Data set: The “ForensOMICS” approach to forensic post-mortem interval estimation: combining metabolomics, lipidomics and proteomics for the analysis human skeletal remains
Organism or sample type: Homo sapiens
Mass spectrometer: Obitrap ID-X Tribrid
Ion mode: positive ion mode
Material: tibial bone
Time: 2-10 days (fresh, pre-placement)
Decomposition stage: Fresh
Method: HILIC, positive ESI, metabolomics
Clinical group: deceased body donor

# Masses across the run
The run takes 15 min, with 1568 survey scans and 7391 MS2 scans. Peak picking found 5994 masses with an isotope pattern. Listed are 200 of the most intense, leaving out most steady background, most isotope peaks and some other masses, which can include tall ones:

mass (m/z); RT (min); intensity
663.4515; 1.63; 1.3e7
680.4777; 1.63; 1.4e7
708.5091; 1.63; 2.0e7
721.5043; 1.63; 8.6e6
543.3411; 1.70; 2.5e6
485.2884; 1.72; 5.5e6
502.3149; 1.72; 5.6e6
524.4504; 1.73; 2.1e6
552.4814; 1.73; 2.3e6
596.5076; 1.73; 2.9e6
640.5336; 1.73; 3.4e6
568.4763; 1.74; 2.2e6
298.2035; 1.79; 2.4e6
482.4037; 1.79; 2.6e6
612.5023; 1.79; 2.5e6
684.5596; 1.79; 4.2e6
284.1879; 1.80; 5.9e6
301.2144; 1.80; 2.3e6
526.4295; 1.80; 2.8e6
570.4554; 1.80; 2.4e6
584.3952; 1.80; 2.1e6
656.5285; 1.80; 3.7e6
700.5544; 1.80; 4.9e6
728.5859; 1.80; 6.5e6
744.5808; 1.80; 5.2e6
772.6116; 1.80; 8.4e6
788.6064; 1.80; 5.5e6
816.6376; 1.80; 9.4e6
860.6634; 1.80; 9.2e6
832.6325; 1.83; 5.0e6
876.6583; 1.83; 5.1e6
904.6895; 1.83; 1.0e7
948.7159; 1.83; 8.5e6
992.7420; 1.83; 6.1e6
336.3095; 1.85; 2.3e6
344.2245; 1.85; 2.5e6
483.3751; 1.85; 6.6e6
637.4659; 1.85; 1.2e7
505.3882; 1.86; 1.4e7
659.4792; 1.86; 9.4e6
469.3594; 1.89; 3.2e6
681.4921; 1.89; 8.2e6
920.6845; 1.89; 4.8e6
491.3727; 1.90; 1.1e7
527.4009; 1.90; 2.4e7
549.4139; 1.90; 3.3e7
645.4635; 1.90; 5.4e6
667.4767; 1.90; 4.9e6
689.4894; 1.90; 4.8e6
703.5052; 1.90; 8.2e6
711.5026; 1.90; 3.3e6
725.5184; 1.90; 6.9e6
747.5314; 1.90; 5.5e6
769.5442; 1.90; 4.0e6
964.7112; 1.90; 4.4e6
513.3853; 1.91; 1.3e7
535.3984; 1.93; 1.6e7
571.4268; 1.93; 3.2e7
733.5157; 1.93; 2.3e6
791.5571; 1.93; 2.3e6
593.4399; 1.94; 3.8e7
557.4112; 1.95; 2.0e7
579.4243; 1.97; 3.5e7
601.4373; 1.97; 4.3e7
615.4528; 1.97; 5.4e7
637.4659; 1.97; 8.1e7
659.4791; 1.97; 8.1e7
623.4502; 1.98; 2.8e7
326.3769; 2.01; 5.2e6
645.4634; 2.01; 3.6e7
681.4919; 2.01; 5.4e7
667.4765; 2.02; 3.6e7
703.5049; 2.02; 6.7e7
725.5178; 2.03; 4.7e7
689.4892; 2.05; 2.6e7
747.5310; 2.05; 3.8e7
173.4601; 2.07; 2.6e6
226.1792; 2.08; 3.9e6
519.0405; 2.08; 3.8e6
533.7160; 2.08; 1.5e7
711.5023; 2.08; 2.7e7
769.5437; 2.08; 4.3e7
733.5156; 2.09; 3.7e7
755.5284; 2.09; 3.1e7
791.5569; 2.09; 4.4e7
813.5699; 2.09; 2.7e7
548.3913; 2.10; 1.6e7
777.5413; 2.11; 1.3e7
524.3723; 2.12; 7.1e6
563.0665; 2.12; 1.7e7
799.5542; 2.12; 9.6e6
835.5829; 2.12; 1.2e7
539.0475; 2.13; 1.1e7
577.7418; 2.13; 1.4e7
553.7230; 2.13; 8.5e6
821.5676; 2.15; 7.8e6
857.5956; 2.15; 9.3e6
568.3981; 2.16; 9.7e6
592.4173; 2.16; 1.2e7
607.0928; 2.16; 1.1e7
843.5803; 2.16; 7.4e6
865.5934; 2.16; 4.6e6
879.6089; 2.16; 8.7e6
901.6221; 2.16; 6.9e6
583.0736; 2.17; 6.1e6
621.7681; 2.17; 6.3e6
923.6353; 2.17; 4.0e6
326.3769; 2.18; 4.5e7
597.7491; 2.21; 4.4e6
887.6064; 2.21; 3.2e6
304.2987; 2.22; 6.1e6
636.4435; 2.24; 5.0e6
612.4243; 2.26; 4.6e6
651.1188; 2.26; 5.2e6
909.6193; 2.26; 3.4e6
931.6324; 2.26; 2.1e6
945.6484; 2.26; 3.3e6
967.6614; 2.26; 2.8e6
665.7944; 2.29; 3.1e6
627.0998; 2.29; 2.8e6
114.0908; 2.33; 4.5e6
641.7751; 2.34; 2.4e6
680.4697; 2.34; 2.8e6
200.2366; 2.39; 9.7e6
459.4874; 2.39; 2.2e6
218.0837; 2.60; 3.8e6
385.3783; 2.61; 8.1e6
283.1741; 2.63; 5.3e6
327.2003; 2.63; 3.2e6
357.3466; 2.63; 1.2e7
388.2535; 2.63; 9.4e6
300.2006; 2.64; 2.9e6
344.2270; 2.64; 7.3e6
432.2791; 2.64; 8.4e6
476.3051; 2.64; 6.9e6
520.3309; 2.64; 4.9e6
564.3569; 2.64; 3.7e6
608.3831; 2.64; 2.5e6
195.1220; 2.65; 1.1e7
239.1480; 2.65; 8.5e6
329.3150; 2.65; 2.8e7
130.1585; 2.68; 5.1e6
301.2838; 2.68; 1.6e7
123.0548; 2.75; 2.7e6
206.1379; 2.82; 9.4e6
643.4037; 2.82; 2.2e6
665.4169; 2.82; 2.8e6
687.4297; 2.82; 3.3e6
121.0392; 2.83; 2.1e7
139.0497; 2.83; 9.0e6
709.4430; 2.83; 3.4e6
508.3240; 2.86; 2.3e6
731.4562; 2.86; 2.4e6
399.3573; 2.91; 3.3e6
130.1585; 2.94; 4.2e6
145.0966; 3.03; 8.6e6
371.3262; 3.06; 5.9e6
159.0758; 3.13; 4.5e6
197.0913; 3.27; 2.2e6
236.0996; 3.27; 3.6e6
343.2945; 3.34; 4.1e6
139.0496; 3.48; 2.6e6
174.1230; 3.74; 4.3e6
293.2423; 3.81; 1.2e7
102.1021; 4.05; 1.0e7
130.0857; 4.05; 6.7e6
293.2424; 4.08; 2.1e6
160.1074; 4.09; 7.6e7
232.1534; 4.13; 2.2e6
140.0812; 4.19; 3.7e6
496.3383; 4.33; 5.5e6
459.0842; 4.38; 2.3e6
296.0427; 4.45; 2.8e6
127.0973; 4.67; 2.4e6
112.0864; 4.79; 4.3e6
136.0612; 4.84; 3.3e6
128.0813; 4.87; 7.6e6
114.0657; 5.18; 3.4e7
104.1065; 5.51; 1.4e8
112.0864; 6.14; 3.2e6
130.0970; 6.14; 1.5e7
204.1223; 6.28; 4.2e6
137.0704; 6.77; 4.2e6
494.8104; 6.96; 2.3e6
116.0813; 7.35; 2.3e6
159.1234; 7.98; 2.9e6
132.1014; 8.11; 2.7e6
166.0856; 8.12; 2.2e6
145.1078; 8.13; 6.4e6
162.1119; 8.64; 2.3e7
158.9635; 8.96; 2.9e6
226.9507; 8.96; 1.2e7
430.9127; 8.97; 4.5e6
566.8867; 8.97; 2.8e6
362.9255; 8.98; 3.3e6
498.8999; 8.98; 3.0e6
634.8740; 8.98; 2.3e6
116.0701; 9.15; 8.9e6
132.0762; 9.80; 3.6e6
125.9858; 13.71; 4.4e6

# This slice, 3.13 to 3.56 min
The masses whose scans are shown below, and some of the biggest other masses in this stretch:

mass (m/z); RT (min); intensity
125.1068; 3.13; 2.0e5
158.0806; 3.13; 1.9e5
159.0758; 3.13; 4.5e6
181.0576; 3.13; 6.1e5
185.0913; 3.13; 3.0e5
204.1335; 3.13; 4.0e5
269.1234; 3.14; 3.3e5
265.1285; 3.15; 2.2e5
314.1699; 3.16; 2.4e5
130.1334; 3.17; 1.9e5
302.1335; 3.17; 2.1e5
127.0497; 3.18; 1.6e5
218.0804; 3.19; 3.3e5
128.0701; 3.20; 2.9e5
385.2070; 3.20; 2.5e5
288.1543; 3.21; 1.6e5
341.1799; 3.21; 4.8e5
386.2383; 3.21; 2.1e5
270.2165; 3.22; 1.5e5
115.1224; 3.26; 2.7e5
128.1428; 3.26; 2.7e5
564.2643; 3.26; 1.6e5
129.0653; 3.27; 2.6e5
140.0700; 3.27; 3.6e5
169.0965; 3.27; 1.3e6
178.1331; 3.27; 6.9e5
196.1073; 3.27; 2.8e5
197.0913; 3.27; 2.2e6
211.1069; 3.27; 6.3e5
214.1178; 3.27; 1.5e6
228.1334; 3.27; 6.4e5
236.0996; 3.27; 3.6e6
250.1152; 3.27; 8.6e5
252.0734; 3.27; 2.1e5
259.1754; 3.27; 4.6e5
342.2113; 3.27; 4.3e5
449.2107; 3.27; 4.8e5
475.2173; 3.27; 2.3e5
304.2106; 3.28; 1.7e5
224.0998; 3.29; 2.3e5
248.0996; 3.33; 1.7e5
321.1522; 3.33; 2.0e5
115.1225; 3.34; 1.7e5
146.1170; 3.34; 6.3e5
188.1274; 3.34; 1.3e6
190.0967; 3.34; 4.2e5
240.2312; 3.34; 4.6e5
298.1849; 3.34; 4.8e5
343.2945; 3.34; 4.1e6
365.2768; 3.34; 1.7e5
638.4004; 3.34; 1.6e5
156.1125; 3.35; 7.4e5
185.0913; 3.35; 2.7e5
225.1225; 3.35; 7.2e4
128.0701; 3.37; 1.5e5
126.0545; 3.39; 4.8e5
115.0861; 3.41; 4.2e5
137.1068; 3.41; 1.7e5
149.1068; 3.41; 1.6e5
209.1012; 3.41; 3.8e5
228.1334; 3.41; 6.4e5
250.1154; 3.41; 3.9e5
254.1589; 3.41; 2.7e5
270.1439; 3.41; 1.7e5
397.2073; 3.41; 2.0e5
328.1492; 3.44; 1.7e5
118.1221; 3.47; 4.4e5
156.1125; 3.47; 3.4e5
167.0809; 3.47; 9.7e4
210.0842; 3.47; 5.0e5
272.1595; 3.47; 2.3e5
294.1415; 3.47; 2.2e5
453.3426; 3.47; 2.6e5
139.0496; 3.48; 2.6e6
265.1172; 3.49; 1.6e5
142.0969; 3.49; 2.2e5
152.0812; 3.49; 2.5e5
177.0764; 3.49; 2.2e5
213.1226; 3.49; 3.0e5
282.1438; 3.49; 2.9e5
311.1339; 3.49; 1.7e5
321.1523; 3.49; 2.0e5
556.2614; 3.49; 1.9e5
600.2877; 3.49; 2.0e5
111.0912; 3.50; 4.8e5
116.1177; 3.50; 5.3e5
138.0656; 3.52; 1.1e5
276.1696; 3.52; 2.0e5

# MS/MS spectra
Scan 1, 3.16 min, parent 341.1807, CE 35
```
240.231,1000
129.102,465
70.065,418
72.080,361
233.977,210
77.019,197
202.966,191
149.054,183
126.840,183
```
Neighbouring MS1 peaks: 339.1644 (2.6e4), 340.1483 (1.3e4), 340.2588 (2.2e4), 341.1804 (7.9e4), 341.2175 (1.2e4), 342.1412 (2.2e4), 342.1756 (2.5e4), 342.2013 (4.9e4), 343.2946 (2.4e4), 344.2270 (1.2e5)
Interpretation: The ion is C15H25N4O5+. Another ion of the same compound would help confirm this. Much of the strong signal is not assigned to this ion.

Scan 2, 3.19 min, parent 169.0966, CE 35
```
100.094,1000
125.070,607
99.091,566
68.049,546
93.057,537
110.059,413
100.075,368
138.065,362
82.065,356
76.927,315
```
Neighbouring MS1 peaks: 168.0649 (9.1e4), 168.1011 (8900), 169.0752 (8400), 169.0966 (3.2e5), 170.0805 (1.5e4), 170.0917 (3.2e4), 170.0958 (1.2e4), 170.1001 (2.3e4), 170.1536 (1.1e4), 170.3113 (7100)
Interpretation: The ion is C8H13N2O2+. Estimated probability 0.99.
Peaks: m/z 125.070 C6H9N2O+ | m/z 110.059 C6H8NO+ | m/z 100.075 C5H10NO+ | m/z 99.091 C5H11N2+ | m/z 93.057 C6H7N+• | m/z 82.065 C5H8N+ | m/z 68.049 C4H6N+

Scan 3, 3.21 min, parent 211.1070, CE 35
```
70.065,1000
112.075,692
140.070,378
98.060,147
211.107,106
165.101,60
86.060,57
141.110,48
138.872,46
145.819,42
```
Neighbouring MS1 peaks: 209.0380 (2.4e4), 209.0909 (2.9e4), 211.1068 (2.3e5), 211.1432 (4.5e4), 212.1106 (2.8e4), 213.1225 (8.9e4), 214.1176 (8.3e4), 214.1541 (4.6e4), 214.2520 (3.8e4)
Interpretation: The ion is C10H15N2O3+. Estimated probability 0.99. Likely class: Carboxylic acids and derivatives.
Peaks: m/z 211.107 C10H15N2O3+ (precursor) | m/z 165.101 C9H13N2O+ | m/z 140.070 C7H10NO2+ | m/z 112.075 C6H10NO+ | m/z 98.060 C5H8NO+ | m/z 86.060 C4H8NO+ | m/z 70.065 C4H8N+
Possible structures for C10H16N2O4 [M+H-H2O]+ (probability): CC(=O)N1CCCC1C(=O)NC(C)C(=O)O (in silico): 0.15 | not listed: 0.85

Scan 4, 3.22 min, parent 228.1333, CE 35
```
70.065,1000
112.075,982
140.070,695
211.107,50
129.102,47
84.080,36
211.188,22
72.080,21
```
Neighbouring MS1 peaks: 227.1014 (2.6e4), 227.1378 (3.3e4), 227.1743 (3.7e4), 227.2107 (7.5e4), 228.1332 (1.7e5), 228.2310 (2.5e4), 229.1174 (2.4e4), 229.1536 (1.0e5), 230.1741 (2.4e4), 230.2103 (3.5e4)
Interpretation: Ion C10H18N3O3+, likely [M+H]+ of C10H17N3O3; structure open. Estimated probability 0.98. Likely class: Carboxylic acids and derivatives.
Peaks: m/z 211.107 C10H15N2O3+ | m/z 140.070 C7H10NO2+ | m/z 129.102 C6H13N2O+ | m/z 112.075 C6H10NO+ | m/z 70.065 C4H8N+
Possible structures for C10H17N3O3 [M+H]+ (probability): CC(=O)N1CCCC1C(=O)NC(C)C(N)=O (in silico): 0.16 | not listed: 0.84

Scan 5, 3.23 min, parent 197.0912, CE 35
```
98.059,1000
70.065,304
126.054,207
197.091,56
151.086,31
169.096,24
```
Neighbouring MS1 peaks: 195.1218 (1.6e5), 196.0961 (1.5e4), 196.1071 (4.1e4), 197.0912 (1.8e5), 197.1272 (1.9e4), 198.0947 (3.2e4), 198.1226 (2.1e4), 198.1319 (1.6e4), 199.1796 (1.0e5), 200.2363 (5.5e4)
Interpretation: The ion is C9H13N2O3+. Estimated probability 0.99.
Peaks: m/z 197.091 C9H13N2O3+ (precursor) | m/z 126.054 C6H8NO2+ | m/z 98.059 C5H8NO+ | m/z 70.065 C4H8N+

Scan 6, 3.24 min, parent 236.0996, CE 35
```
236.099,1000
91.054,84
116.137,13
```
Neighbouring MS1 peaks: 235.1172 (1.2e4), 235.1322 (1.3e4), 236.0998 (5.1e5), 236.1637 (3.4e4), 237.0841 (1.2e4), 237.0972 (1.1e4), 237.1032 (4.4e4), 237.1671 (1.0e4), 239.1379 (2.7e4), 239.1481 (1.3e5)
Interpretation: Best ion formula, uncertain: C9H15N3NaO3+. This scan alone may not settle the call. Estimated probability 0.80.
Peaks: m/z 236.099 C9H15N3NaO3+ (precursor) | m/z 91.054 C7H7+

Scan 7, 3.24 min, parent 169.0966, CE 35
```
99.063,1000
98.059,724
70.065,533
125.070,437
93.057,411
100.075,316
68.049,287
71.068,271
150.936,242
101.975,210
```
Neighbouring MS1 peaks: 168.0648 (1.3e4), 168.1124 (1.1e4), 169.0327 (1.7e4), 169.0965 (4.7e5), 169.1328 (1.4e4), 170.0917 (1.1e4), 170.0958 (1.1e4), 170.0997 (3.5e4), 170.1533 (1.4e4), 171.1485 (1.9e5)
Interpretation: Ion C8H13N2O2+, likely [M+H]+ of C8H12N2O2; structure open. Estimated probability 0.71.
Peaks: m/z 125.070 C6H9N2O+ | m/z 100.075 C5H10NO+ | m/z 98.059 C5H8NO+ | m/z 93.057 C6H7N+• | m/z 70.065 C4H8N+ | m/z 68.049 C4H6N+

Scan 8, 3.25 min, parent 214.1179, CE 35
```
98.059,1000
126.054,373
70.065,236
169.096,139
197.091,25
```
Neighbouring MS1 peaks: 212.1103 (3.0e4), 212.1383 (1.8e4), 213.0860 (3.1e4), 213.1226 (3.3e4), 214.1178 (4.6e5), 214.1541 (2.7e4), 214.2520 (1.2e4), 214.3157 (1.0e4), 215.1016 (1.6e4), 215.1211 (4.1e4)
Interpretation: Appears at about the same time as scan 6, and the two masses fit one molecule, C9H15N3O3, as [M+Na]+ there and [M+H]+ here. That would make the ion C9H16N3O3+.
Peaks: m/z 169.096 C8H13N2O2+ | m/z 126.054 C6H8NO2+ | m/z 98.059 C5H8NO+ | m/z 70.065 C4H8N+
Possible structures for C9H15N3O3 [M+H]+ (probability): CC(NC(=O)C1CCCN1C=O)C(N)=O (in silico): 0.13 | 2-[[2-(2-oxopyrrolidin-1-yl)acetyl]amino]propanamide, CC(NC(=O)CN1CCCC1=O)C(N)=O: 0.08 | not listed: 0.79

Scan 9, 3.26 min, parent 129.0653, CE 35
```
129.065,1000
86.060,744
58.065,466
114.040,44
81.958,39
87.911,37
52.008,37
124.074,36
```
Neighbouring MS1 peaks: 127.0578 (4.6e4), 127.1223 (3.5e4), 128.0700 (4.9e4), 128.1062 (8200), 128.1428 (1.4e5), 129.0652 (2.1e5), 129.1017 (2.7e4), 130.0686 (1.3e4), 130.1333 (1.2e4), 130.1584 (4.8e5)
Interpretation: [M+H]+ of C5H8N2O2; best candidate, uncertain: 5,6-dihydro thymine, CC1CNC(=O)NC1=O. Estimated probability 0.61.
Peaks: m/z 129.065 C5H9N2O2+ (precursor) | m/z 86.060 C4H8NO+ | m/z 58.065 C3H8N+
Possible structures for C5H8N2O2 [M+H]+ (probability): 5,6-dihydro thymine, CC1CNC(=O)NC1=O: 0.61 | not listed: 0.39

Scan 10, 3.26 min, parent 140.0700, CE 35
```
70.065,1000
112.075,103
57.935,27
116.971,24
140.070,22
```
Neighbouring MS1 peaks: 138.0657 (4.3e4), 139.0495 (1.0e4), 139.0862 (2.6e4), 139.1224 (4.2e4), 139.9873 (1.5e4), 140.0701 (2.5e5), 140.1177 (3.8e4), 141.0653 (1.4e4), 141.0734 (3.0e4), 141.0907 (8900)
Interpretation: Comes out with scan 4, which has this ion among its fragments, so it may be a piece broken off in the ion source. Going by this scan only: The ion is C7H10NO2+. May be an in-source fragment. Estimated probability 1.00.
Peaks: m/z 140.070 C7H10NO2+ (precursor) | m/z 112.075 C6H10NO+ | m/z 70.065 C4H8N+

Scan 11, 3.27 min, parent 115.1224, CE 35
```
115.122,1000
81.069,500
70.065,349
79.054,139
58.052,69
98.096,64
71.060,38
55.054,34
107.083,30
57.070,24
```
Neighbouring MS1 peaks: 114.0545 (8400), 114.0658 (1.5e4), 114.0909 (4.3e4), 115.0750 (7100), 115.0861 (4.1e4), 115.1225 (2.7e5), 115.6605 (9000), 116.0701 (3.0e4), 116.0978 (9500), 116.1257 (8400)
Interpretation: Ion C6H15N2+, likely [M+H]+ of C6H14N2; structure open.

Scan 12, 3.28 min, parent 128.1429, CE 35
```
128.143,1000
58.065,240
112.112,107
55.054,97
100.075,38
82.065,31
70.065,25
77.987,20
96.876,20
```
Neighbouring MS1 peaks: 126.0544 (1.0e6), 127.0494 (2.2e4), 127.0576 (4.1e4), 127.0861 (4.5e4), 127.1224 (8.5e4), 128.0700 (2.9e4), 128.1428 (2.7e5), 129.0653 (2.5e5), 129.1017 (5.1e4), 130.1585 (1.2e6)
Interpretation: The ion is C8H18N+. Estimated probability 1.00.
Peaks: m/z 128.143 C8H18N+ (precursor) | m/z 112.112 C7H14N+ | m/z 70.065 C4H8N+ | m/z 58.065 C3H8N+ | m/z 55.054 C4H7+

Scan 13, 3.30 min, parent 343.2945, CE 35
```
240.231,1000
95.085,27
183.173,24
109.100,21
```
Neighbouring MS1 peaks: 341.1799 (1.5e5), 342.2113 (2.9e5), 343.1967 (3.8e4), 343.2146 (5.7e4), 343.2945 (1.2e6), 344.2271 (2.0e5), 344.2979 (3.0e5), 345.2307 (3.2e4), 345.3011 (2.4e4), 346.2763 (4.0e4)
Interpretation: C19H39N2O3, seen as [M]+. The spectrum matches Lauramidopropyl betaine, CCCCCCCCCCCC(=O)NCCC[N+](C)(C)CC(=O)O (MSI level 2). Branching and double-bond position are not determined by this spectrum. (Carboxylic acids and derivatives).
Peaks: m/z 240.231 C15H30NO+ | m/z 109.100 C8H13+ | m/z 95.085 C7H11+

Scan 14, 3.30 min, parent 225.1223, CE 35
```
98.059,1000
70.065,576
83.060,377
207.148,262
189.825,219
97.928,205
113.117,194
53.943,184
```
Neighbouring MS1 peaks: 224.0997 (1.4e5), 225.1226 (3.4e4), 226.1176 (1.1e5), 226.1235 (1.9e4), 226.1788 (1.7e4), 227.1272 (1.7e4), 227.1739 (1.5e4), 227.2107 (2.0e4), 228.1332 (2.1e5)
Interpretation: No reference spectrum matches. No confident formula.

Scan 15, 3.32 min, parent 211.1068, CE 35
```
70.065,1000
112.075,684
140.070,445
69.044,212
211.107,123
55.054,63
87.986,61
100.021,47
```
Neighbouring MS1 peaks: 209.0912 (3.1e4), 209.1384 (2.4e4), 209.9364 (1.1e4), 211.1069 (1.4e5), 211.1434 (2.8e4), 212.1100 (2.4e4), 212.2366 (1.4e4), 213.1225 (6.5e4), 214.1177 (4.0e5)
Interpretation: Comes out with scan 4, and together they fit one molecule, C10H17N3O3, as [M+H]+ there and [M+H-NH3]+ here. So this ion is probably C10H15N2O3+.
Peaks: m/z 211.107 C10H15N2O3+ (precursor) | m/z 140.070 C7H10NO2+ | m/z 112.075 C6H10NO+ | m/z 70.065 C4H8N+ | m/z 69.044 C3H5N2+ | m/z 55.054 C4H7+
Possible structures for C10H16N2O4 [M+H-H2O]+ (probability): CC(=O)N1CCCC1C(=O)NC(C)C(=O)O (in silico): 0.15 | not listed: 0.85

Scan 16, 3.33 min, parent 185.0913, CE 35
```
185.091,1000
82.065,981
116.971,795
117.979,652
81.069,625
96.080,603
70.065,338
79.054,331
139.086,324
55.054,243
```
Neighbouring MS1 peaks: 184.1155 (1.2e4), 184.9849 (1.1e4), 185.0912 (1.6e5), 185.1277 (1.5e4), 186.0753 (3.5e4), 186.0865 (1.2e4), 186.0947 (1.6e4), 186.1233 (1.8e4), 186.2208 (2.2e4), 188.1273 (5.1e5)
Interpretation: The ion is C8H13N2O3+. Estimated probability 0.97.
Peaks: m/z 185.091 C8H13N2O3+ (precursor) | m/z 139.086 C7H11N2O+ | m/z 96.080 C6H10N+ | m/z 82.065 C5H8N+ | m/z 81.069 C6H9+ | m/z 79.054 C6H7+ | m/z 70.065 C4H8N+ | m/z 55.054 C4H7+

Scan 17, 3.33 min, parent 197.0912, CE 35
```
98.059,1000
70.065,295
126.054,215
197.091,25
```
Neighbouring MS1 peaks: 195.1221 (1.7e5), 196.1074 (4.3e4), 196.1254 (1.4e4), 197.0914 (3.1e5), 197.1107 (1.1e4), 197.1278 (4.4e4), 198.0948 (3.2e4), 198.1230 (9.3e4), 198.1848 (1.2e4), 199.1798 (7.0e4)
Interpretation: Appears at about the same time as scan 8, and together they fit one molecule, C9H15N3O3, as [M+H]+ there and [M+H-NH3]+ here. So this ion is probably C9H13N2O3+.
Peaks: m/z 197.091 C9H13N2O3+ (precursor) | m/z 126.054 C6H8NO2+ | m/z 98.059 C5H8NO+ | m/z 70.065 C4H8N+

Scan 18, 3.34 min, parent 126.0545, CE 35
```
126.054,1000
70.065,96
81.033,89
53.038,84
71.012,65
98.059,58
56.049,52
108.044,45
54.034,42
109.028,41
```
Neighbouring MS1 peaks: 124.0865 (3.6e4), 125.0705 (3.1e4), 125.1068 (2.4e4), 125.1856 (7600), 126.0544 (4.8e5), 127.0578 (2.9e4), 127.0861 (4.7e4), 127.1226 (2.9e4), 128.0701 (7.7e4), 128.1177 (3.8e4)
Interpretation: The ion is C6H8NO2+. Estimated probability 1.00.
Peaks: m/z 126.054 C6H8NO2+ (precursor) | m/z 109.028 C6H5O2+ | m/z 108.044 C6H6NO+ | m/z 98.059 C5H8NO+ | m/z 81.033 C5H5O+ | m/z 71.012 C3H3O2+ | m/z 70.065 C4H8N+ | m/z 56.049 C3H6N+ | m/z 54.034 C3H4N+ | m/z 53.038 C4H5+

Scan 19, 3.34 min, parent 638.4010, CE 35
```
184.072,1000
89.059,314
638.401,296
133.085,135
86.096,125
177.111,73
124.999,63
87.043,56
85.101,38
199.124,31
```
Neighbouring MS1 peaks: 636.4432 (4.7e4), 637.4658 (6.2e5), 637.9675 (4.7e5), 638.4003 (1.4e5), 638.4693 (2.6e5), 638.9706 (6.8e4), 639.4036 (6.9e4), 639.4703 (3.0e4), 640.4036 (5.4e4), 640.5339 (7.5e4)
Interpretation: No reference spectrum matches. Ranked ion formulas (unconfirmed): C31H61NO10P+, score 0.57. Assuming C31H61NO10P+: assigned product ions: 184.072 C5H15NO4P+, 177.111 C8H17O4+, 133.085 C6H13O3+, 124.999 C2H6O4P+, 89.059 C4H9O2+, 87.043 C4H7O2+, 86.096 C5H12N+. The spectrum may be mixed.

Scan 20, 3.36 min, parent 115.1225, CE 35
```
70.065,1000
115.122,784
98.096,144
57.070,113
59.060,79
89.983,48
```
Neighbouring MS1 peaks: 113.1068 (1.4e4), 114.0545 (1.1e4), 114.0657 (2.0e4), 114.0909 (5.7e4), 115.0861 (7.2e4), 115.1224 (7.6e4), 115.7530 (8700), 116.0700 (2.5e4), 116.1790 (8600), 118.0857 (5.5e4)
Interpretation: Ion C6H15N2+, likely [M+H]+ of C6H14N2; structure open. Estimated probability 0.98. Likely class: Organonitrogen compounds.
Peaks: m/z 115.122 C6H15N2+ (precursor) | m/z 98.096 C6H12N+ | m/z 70.065 C4H8N+ | m/z 59.060 C2H7N2+ | m/z 57.070 C4H9+
Possible structures for C6H14N2 [M+H]+ (probability): 4-methylpentan-2-ylidenehydrazine, CC(CC(C)C)=NN: 0.04 | hexan-2-ylidenehydrazine, CCCCC(C)=NN: 0.04 | 3-methylpentanimidamide, CCC(C)CC(=N)N: 0.03 | not listed: 0.89

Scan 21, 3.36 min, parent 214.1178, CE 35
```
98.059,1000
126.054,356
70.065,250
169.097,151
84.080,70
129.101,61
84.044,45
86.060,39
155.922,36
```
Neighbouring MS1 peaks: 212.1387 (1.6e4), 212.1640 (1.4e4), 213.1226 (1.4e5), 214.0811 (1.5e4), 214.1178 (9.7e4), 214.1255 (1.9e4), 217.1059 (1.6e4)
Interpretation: Elutes with scan 6, and together they fit one molecule, C9H15N3O3, as [M+Na]+ there and [M+H]+ here. So this ion is probably C9H16N3O3+.
Peaks: m/z 169.097 C8H13N2O2+ | m/z 129.101 C6H13N2O+ | m/z 126.054 C6H8NO2+ | m/z 98.059 C5H8NO+ | m/z 84.080 C5H10N+ | m/z 84.044 C4H6NO+ | m/z 70.065 C4H8N+

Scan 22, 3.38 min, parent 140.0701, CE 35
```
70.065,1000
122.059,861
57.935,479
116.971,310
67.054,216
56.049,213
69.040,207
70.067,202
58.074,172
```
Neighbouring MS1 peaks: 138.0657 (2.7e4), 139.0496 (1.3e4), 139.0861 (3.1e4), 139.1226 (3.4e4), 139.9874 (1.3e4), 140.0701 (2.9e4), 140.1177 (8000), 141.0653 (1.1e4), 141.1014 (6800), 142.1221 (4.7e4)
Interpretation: Comes out with scan 4, which has this ion among its fragments, so it may be a piece broken off in the ion source. Going by this scan only: The ion is C7H10NO2+. Estimated probability 1.00.
Peaks: m/z 122.059 C7H8NO+ | m/z 70.065 C4H8N+ | m/z 67.054 C5H7+ | m/z 56.049 C3H6N+

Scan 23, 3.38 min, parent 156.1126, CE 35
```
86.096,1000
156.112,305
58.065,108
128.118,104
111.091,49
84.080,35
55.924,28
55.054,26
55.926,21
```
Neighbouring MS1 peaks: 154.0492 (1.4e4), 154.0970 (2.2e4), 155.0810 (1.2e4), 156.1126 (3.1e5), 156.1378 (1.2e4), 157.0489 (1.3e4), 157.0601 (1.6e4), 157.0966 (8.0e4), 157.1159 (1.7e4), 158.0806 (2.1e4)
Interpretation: Ion C7H14N3O+, likely [M+H]+ of C7H13N3O; structure open. Estimated probability 0.95.
Peaks: m/z 156.112 C7H14N3O+ (precursor) | m/z 128.118 C6H14N3+ | m/z 111.091 C6H11N2+ | m/z 86.096 C5H12N+ | m/z 58.065 C3H8N+
Possible structures for C7H13N3O [M+H]+ (probability): 2-amino-4-butan-2-yl-1,4-dihydroimidazol-5-one, CCC(C)C1N=C(N)NC1=O: 0.12 | not listed: 0.88

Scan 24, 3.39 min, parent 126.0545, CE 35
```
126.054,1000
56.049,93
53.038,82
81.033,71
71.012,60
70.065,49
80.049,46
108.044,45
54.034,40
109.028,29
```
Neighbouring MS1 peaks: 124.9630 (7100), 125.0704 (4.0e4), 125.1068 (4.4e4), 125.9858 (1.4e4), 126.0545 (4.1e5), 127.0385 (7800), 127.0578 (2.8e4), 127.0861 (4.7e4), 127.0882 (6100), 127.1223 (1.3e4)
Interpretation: The ion is C6H8NO2+. Estimated probability 1.00.
Peaks: m/z 126.054 C6H8NO2+ (precursor) | m/z 109.028 C6H5O2+ | m/z 108.044 C6H6NO+ | m/z 81.033 C5H5O+ | m/z 80.049 C5H6N+ | m/z 71.012 C3H3O2+ | m/z 70.065 C4H8N+ | m/z 56.049 C3H6N+ | m/z 54.034 C3H4N+ | m/z 53.038 C4H5+

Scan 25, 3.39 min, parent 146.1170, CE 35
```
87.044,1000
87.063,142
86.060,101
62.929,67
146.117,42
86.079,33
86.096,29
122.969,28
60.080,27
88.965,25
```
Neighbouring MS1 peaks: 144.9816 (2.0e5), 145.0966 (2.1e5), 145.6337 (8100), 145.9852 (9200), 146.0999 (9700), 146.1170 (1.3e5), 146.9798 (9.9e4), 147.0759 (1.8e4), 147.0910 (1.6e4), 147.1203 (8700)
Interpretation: The ion is C7H16NO2+. Estimated probability 1.00. Likely class: Carboxylic acids and derivatives.
Peaks: m/z 146.117 C7H16NO2+ (precursor) | m/z 87.044 C4H7O2+ | m/z 86.060 C4H8NO+

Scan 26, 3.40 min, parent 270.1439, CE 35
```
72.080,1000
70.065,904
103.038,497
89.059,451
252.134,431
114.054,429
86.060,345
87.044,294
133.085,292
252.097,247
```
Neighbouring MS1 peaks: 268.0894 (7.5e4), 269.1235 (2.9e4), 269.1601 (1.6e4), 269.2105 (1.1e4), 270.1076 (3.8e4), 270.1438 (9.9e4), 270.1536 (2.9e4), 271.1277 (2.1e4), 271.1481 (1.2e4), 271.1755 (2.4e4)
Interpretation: Ion C12H20N3O4+, likely [M+H]+ of C12H19N3O4; structure open. Estimated probability 0.73.
Peaks: m/z 252.134 C12H18N3O3+ | m/z 133.085 C6H13O3+ | m/z 114.054 C5H8NO2+ | m/z 103.038 C4H7O3+ | m/z 89.059 C4H9O2+ | m/z 87.044 C4H7O2+ | m/z 86.060 C4H8NO+ | m/z 72.080 C4H10N+ | m/z 70.065 C4H8N+

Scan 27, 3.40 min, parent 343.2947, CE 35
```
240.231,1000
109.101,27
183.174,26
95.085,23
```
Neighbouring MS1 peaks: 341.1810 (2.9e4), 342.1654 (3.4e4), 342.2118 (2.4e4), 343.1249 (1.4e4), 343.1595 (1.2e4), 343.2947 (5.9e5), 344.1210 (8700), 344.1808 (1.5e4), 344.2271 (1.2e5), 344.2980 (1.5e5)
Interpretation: Putatively Lauramidopropyl betaine (C19H39N2O3, [M]+): CCCCCCCCCCCC(=O)NCCC[N+](C)(C)CC(=O)O Chain, branch and double-bond positions are not determined. Class: Carboxylic acids and derivatives.
Peaks: m/z 240.231 C15H30NO+ | m/z 109.101 C8H13+ | m/z 95.085 C7H11+

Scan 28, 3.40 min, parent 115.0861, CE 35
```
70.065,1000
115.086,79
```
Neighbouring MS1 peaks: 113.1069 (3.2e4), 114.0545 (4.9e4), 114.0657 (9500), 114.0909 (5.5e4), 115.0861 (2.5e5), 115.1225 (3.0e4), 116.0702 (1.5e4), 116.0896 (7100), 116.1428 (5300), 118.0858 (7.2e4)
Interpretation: The ion is C5H11N2O+. Estimated probability 1.00. Likely class: Carboxylic acids and derivatives. May be an in-source fragment.
Peaks: m/z 115.086 C5H11N2O+ (precursor) | m/z 70.065 C4H8N+

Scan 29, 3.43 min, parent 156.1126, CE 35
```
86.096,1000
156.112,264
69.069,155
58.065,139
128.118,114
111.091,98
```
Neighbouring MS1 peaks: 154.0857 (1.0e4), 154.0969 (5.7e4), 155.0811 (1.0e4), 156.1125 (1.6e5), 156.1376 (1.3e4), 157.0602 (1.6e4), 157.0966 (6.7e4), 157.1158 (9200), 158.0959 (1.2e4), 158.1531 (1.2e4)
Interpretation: The ion is C7H14N3O+. Estimated probability 1.00.
Peaks: m/z 156.112 C7H14N3O+ (precursor) | m/z 128.118 C6H14N3+ | m/z 111.091 C6H11N2+ | m/z 86.096 C5H12N+ | m/z 69.069 C5H9+ | m/z 58.065 C3H8N+

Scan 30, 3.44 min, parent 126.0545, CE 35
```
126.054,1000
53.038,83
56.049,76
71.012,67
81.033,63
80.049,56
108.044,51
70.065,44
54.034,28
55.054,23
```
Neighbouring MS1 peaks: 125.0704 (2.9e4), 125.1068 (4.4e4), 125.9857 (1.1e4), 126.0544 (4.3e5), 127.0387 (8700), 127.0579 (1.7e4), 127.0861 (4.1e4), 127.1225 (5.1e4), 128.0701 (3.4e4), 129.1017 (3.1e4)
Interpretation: The ion is C6H8NO2+. Estimated probability 1.00.
Peaks: m/z 126.054 C6H8NO2+ (precursor) | m/z 108.044 C6H6NO+ | m/z 81.033 C5H5O+ | m/z 80.049 C5H6N+ | m/z 71.012 C3H3O2+ | m/z 70.065 C4H8N+ | m/z 56.049 C3H6N+ | m/z 55.054 C4H7+ | m/z 54.034 C3H4N+ | m/z 53.038 C4H5+

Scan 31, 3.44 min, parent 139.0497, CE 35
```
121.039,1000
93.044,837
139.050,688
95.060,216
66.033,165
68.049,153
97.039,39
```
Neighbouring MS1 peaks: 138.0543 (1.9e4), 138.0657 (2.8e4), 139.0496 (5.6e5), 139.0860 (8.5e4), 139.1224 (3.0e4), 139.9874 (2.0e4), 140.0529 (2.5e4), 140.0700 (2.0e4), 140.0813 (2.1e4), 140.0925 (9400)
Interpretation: [M+H]+, C6H6N2O2, O=C(O)C=Cc1cnc[nH]1, Urocanic acid [level 2]. Belongs to Organoheterocyclic compounds > Azoles.
Peaks: m/z 139.050 C6H7N2O2+ (precursor) | m/z 121.039 C6H5N2O+ | m/z 97.039 C4H5N2O+ | m/z 95.060 C5H7N2+ | m/z 93.044 C5H5N2+ | m/z 68.049 C4H6N+ | m/z 66.033 C4H4N+

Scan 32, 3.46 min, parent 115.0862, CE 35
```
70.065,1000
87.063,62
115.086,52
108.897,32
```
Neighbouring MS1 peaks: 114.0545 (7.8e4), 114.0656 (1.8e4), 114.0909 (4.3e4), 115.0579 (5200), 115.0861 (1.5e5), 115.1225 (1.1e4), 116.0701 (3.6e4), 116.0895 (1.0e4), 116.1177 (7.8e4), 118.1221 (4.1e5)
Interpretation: The ion is C5H11N2O+. Estimated probability 1.00. Likely class: Carboxylic acids and derivatives. May be an in-source fragment.
Peaks: m/z 115.086 C5H11N2O+ (precursor) | m/z 70.065 C4H8N+

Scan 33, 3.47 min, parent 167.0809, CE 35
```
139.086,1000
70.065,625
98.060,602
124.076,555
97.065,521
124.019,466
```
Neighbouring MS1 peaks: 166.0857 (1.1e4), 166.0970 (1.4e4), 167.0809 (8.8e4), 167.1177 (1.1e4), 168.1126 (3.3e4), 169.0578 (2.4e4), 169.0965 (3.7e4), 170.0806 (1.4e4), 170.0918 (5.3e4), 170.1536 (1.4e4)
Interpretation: The ion is C8H11N2O2+. Estimated probability 0.95.
Peaks: m/z 139.086 C7H11N2O+ | m/z 124.076 C7H10NO+ | m/z 98.060 C5H8NO+ | m/z 97.065 C6H9O+ | m/z 70.065 C4H8N+
Possible structures for C8H10N2O2 [M+H]+ (probability): 2-methyl-3,6-dihydro-1H-pyrrolo[1,2-a]pyrazine-4,7-dione, CN1CC(=O)N2CC(=O)C=C2C1: 0.15 | CN1CCN(C)C(=C=O)C1=C=O: 0.03 | not listed: 0.82

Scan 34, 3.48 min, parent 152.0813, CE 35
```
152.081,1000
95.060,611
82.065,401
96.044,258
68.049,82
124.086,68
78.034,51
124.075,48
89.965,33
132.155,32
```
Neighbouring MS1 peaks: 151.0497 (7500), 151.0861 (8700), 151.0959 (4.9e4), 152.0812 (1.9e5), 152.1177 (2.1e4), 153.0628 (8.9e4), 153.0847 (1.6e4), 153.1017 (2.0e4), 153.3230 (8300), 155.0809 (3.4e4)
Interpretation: The ion is C7H10N3O+. Estimated probability 1.00.
Peaks: m/z 152.081 C7H10N3O+ (precursor) | m/z 124.086 C6H10N3+ | m/z 96.044 C5H6NO+ | m/z 95.060 C5H7N2+ | m/z 82.065 C5H8N+ | m/z 78.034 C5H4N+ | m/z 68.049 C4H6N+

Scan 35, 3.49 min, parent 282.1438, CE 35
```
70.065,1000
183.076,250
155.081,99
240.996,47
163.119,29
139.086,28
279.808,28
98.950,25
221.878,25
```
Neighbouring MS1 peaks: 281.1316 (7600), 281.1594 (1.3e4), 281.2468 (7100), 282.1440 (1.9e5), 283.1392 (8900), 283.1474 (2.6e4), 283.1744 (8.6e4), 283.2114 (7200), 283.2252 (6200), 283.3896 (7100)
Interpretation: Best ion formula, uncertain: C13H20N3O4+. Estimated probability 0.78.
Peaks: m/z 183.076 C8H11N2O3+ | m/z 155.081 C7H11N2O2+ | m/z 70.065 C4H8N+

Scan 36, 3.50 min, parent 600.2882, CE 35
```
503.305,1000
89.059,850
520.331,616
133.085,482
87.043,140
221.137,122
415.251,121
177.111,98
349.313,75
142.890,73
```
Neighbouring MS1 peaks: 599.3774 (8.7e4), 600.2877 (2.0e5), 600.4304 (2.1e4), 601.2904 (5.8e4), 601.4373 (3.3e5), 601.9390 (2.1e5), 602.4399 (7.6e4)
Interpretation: [M+NH4]+ of C22H46O15S; best candidate, uncertain: O=S(=O)(O)OCCOCCOCCOCCOCCOCCOCCOCCOCCOCCOCCO. Estimated probability 0.65.
Peaks: m/z 503.305 C22H47O12+ | m/z 415.251 C18H39O10+ | m/z 221.137 C10H21O5+ | m/z 177.111 C8H17O4+ | m/z 133.085 C6H13O3+ | m/z 89.059 C4H9O2+ | m/z 87.043 C4H7O2+
Possible structures for C22H46O15S [M+NH4]+ (probability): O=S(=O)(O)OCCOCCOCCOCCOCCOCCOCCOCCOCCOCCOCCO: 0.65 | not listed: 0.35

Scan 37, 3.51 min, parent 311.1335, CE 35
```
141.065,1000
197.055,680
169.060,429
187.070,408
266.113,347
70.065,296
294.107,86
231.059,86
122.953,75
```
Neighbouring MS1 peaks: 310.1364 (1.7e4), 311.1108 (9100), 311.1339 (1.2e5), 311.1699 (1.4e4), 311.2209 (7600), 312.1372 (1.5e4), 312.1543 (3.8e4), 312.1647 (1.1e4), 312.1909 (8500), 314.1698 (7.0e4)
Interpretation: The ion is C13H19N4O5+. Estimated probability 0.99. Likely class: Carboxylic acids and derivatives.
Peaks: m/z 294.107 C13H16N3O5+ | m/z 266.113 C12H16N3O4+ | m/z 197.055 C8H9N2O4+ | m/z 187.070 C7H11N2O4+ | m/z 169.060 C7H9N2O3+ | m/z 141.065 C6H9N2O2+ | m/z 70.065 C4H8N+

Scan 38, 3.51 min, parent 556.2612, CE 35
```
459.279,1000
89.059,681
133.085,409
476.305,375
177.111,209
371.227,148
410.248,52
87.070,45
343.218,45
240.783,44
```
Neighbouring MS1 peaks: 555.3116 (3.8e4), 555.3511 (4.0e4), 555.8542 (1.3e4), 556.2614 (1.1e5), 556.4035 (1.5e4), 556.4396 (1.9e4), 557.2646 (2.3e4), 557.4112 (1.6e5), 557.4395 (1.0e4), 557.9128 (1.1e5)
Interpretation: The ion is C20H46NO14S+.

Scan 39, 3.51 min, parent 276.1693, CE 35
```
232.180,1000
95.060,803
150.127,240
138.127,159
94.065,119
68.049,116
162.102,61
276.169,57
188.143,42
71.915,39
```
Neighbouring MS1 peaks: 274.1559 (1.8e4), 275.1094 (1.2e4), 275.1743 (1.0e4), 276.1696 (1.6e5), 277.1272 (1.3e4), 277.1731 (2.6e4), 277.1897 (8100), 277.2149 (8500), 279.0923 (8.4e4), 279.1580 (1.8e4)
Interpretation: The ion is C15H22N3O2+. Estimated probability 0.95.
Peaks: m/z 276.169 C15H22N3O2+ (precursor) | m/z 232.180 C14H22N3+ | m/z 188.143 C13H18N+ | m/z 162.102 C9H12N3+ | m/z 150.127 C10H16N+ | m/z 138.127 C9H16N+ | m/z 95.060 C5H7N2+ | m/z 94.065 C6H8N+ | m/z 68.049 C4H6N+
Possible structures for C15H21N3O2 [M+H]+ (probability): CCCCCc1cccn1C(Cc1cnc[nH]1)C(=O)O (in silico): 0.12 | not listed: 0.88

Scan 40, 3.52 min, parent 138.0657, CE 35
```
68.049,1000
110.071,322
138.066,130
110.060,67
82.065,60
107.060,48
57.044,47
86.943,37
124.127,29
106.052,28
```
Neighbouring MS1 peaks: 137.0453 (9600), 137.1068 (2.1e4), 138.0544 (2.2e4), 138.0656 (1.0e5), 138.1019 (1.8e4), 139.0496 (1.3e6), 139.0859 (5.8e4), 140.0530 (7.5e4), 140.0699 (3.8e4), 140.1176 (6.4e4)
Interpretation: The ion is C6H8N3O+. Estimated probability 1.00.
Peaks: m/z 138.066 C6H8N3O+ (precursor) | m/z 110.071 C5H8N3+ | m/z 82.065 C5H8N+ | m/z 68.049 C4H6N+ | m/z 57.044 C2H5N2+

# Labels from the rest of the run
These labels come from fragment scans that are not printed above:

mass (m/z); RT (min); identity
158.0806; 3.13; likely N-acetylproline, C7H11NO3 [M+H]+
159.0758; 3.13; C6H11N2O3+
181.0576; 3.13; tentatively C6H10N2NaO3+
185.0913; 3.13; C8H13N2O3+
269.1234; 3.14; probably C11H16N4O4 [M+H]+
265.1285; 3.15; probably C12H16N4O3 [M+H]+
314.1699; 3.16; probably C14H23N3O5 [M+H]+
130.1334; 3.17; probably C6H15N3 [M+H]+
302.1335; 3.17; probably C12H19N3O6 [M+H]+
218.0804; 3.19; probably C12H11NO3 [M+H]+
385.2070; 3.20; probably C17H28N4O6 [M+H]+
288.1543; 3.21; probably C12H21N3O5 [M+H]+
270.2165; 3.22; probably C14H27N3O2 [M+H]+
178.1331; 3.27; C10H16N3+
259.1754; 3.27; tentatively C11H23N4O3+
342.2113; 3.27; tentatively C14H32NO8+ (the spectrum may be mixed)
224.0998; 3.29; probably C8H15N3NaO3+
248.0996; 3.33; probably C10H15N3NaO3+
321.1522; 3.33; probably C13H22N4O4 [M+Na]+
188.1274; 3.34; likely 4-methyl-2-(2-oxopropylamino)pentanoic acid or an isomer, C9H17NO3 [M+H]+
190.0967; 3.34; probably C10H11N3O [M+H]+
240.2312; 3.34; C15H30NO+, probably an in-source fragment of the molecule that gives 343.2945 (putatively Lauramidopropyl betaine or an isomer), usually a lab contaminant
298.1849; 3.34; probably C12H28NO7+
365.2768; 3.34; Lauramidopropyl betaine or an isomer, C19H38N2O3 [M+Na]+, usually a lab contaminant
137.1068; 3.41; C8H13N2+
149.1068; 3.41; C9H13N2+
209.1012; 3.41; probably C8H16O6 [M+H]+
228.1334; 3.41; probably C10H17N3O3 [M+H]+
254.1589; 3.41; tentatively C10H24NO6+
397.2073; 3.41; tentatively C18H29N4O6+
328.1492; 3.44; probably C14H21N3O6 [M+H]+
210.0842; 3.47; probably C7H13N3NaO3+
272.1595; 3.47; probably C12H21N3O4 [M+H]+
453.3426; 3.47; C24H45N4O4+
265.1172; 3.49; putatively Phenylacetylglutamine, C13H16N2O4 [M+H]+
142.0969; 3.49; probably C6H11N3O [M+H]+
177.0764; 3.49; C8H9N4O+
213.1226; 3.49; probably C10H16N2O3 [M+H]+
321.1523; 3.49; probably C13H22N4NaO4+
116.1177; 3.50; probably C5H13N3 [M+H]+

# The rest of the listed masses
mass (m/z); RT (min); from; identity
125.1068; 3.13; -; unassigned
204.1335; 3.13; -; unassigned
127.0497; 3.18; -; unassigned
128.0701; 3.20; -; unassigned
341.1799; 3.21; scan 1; probably C15H25N4O5+ (the spectrum may be mixed)
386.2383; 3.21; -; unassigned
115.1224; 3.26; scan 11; probably C6H14N2 [M+H]+
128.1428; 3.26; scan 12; C8H18N+
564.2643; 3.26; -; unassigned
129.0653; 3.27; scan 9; tentatively 5,6-dihydro thymine, C5H8N2O2 [M+H]+
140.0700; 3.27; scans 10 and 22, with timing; C7H10NO2+, probably an in-source fragment of the molecule that gives 228.1334 (C10H17N3O3)
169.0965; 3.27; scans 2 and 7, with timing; C8H13N2O2+, probably an in-source fragment of the molecule that gives 214.1178 (C9H15N3O3)
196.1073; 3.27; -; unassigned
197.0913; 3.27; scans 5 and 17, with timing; probably [M+H-NH3]+ of the molecule that gives 214.1178 (C9H15N3O3)
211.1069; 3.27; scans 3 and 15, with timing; probably [M+H-NH3]+ of the molecule that gives 228.1334 (C10H17N3O3)
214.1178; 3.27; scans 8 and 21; probably C9H15N3O3 [M+H]+
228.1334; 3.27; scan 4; probably C10H17N3O3 [M+H]+
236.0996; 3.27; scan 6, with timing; probably [M+Na]+ of the molecule that gives 214.1178 (C9H15N3O3)
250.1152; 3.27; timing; probably [M+Na]+ of the molecule that gives 228.1334 (C10H17N3O3)
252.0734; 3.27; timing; probably [M+K]+ of the molecule that gives 214.1178 (C9H15N3O3)
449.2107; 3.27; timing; probably [2M+Na]+ of the molecule that gives 214.1178 (C9H15N3O3)
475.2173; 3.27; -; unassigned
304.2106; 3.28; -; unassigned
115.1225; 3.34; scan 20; probably C6H14N2 [M+H]+
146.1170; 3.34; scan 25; C7H16NO2+
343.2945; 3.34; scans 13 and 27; putatively Lauramidopropyl betaine or an isomer, C19H39N2O3 [M]+, usually a lab contaminant
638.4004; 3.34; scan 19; unassigned
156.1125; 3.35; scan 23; probably C7H13N3O [M+H]+
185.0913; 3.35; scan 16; C8H13N2O3+
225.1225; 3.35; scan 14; unassigned
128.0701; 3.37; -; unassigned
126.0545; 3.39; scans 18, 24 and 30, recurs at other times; C6H8NO2+ (perhaps background, or a peak's tail)
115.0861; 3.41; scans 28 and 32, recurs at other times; C5H11N2O+ (perhaps background, or a peak's tail)
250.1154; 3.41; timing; probably [M+Na]+ of the molecule that gives 228.1334 (C10H17N3O3)
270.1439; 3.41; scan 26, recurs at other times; probably C12H19N3O4 [M+H]+ (perhaps background, or a peak's tail)
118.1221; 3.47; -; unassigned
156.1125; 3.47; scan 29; C7H14N3O+
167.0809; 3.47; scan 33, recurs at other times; C8H11N2O2+ (perhaps background, or a peak's tail)
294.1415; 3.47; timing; probably [M+Na]+ of the molecule that gives 272.1595 (C12H21N3O4)
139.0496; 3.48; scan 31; putatively Urocanic acid, C6H6N2O2 [M+H]+
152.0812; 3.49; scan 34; C7H10N3O+
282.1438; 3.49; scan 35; tentatively C13H20N3O4+
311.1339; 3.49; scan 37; C13H19N4O5+
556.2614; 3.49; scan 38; probably C20H46NO14S+
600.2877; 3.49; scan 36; tentatively O=S(=O)(O)OCCOCCOCCOCCOCCOCCOCCOCCOCCOCCOCCO, C22H46O15S [M+NH4]+, usually a lab contaminant
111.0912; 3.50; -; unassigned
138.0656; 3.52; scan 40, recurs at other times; C6H8N3O+ (perhaps background, or a peak's tail)
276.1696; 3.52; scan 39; C15H22N3O2+

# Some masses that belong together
- At 3.27 min, 6 masses probably come from one molecule, C9H15N3O3: 214.1178 [M+H]+, 236.0996 [M+Na]+, 252.0734 [M+K]+, 449.2107 [2M+Na]+, 197.0913 [M+H-NH3]+ and 169.0965 fragment.
- At 3.27 min, 4 masses probably come from one molecule, C10H17N3O3: 228.1334 [M+H]+, 250.1152 [M+Na]+, 211.1069 [M+H-NH3]+ and 140.0700 fragment.
- At 3.34 min, 2 masses probably come from one molecule, putatively Lauramidopropyl betaine or an isomer (C19H39N2O3), usually a lab contaminant: 343.2945 [M]+ and 240.2312 fragment.
- At 3.41 min, 2 masses probably come from one molecule, C10H17N3O3: 228.1334 [M+H]+ and 250.1154 [M+Na]+.
- At 3.47 min, 2 masses probably come from one molecule, C12H21N3O4: 272.1595 [M+H]+ and 294.1415 [M+Na]+.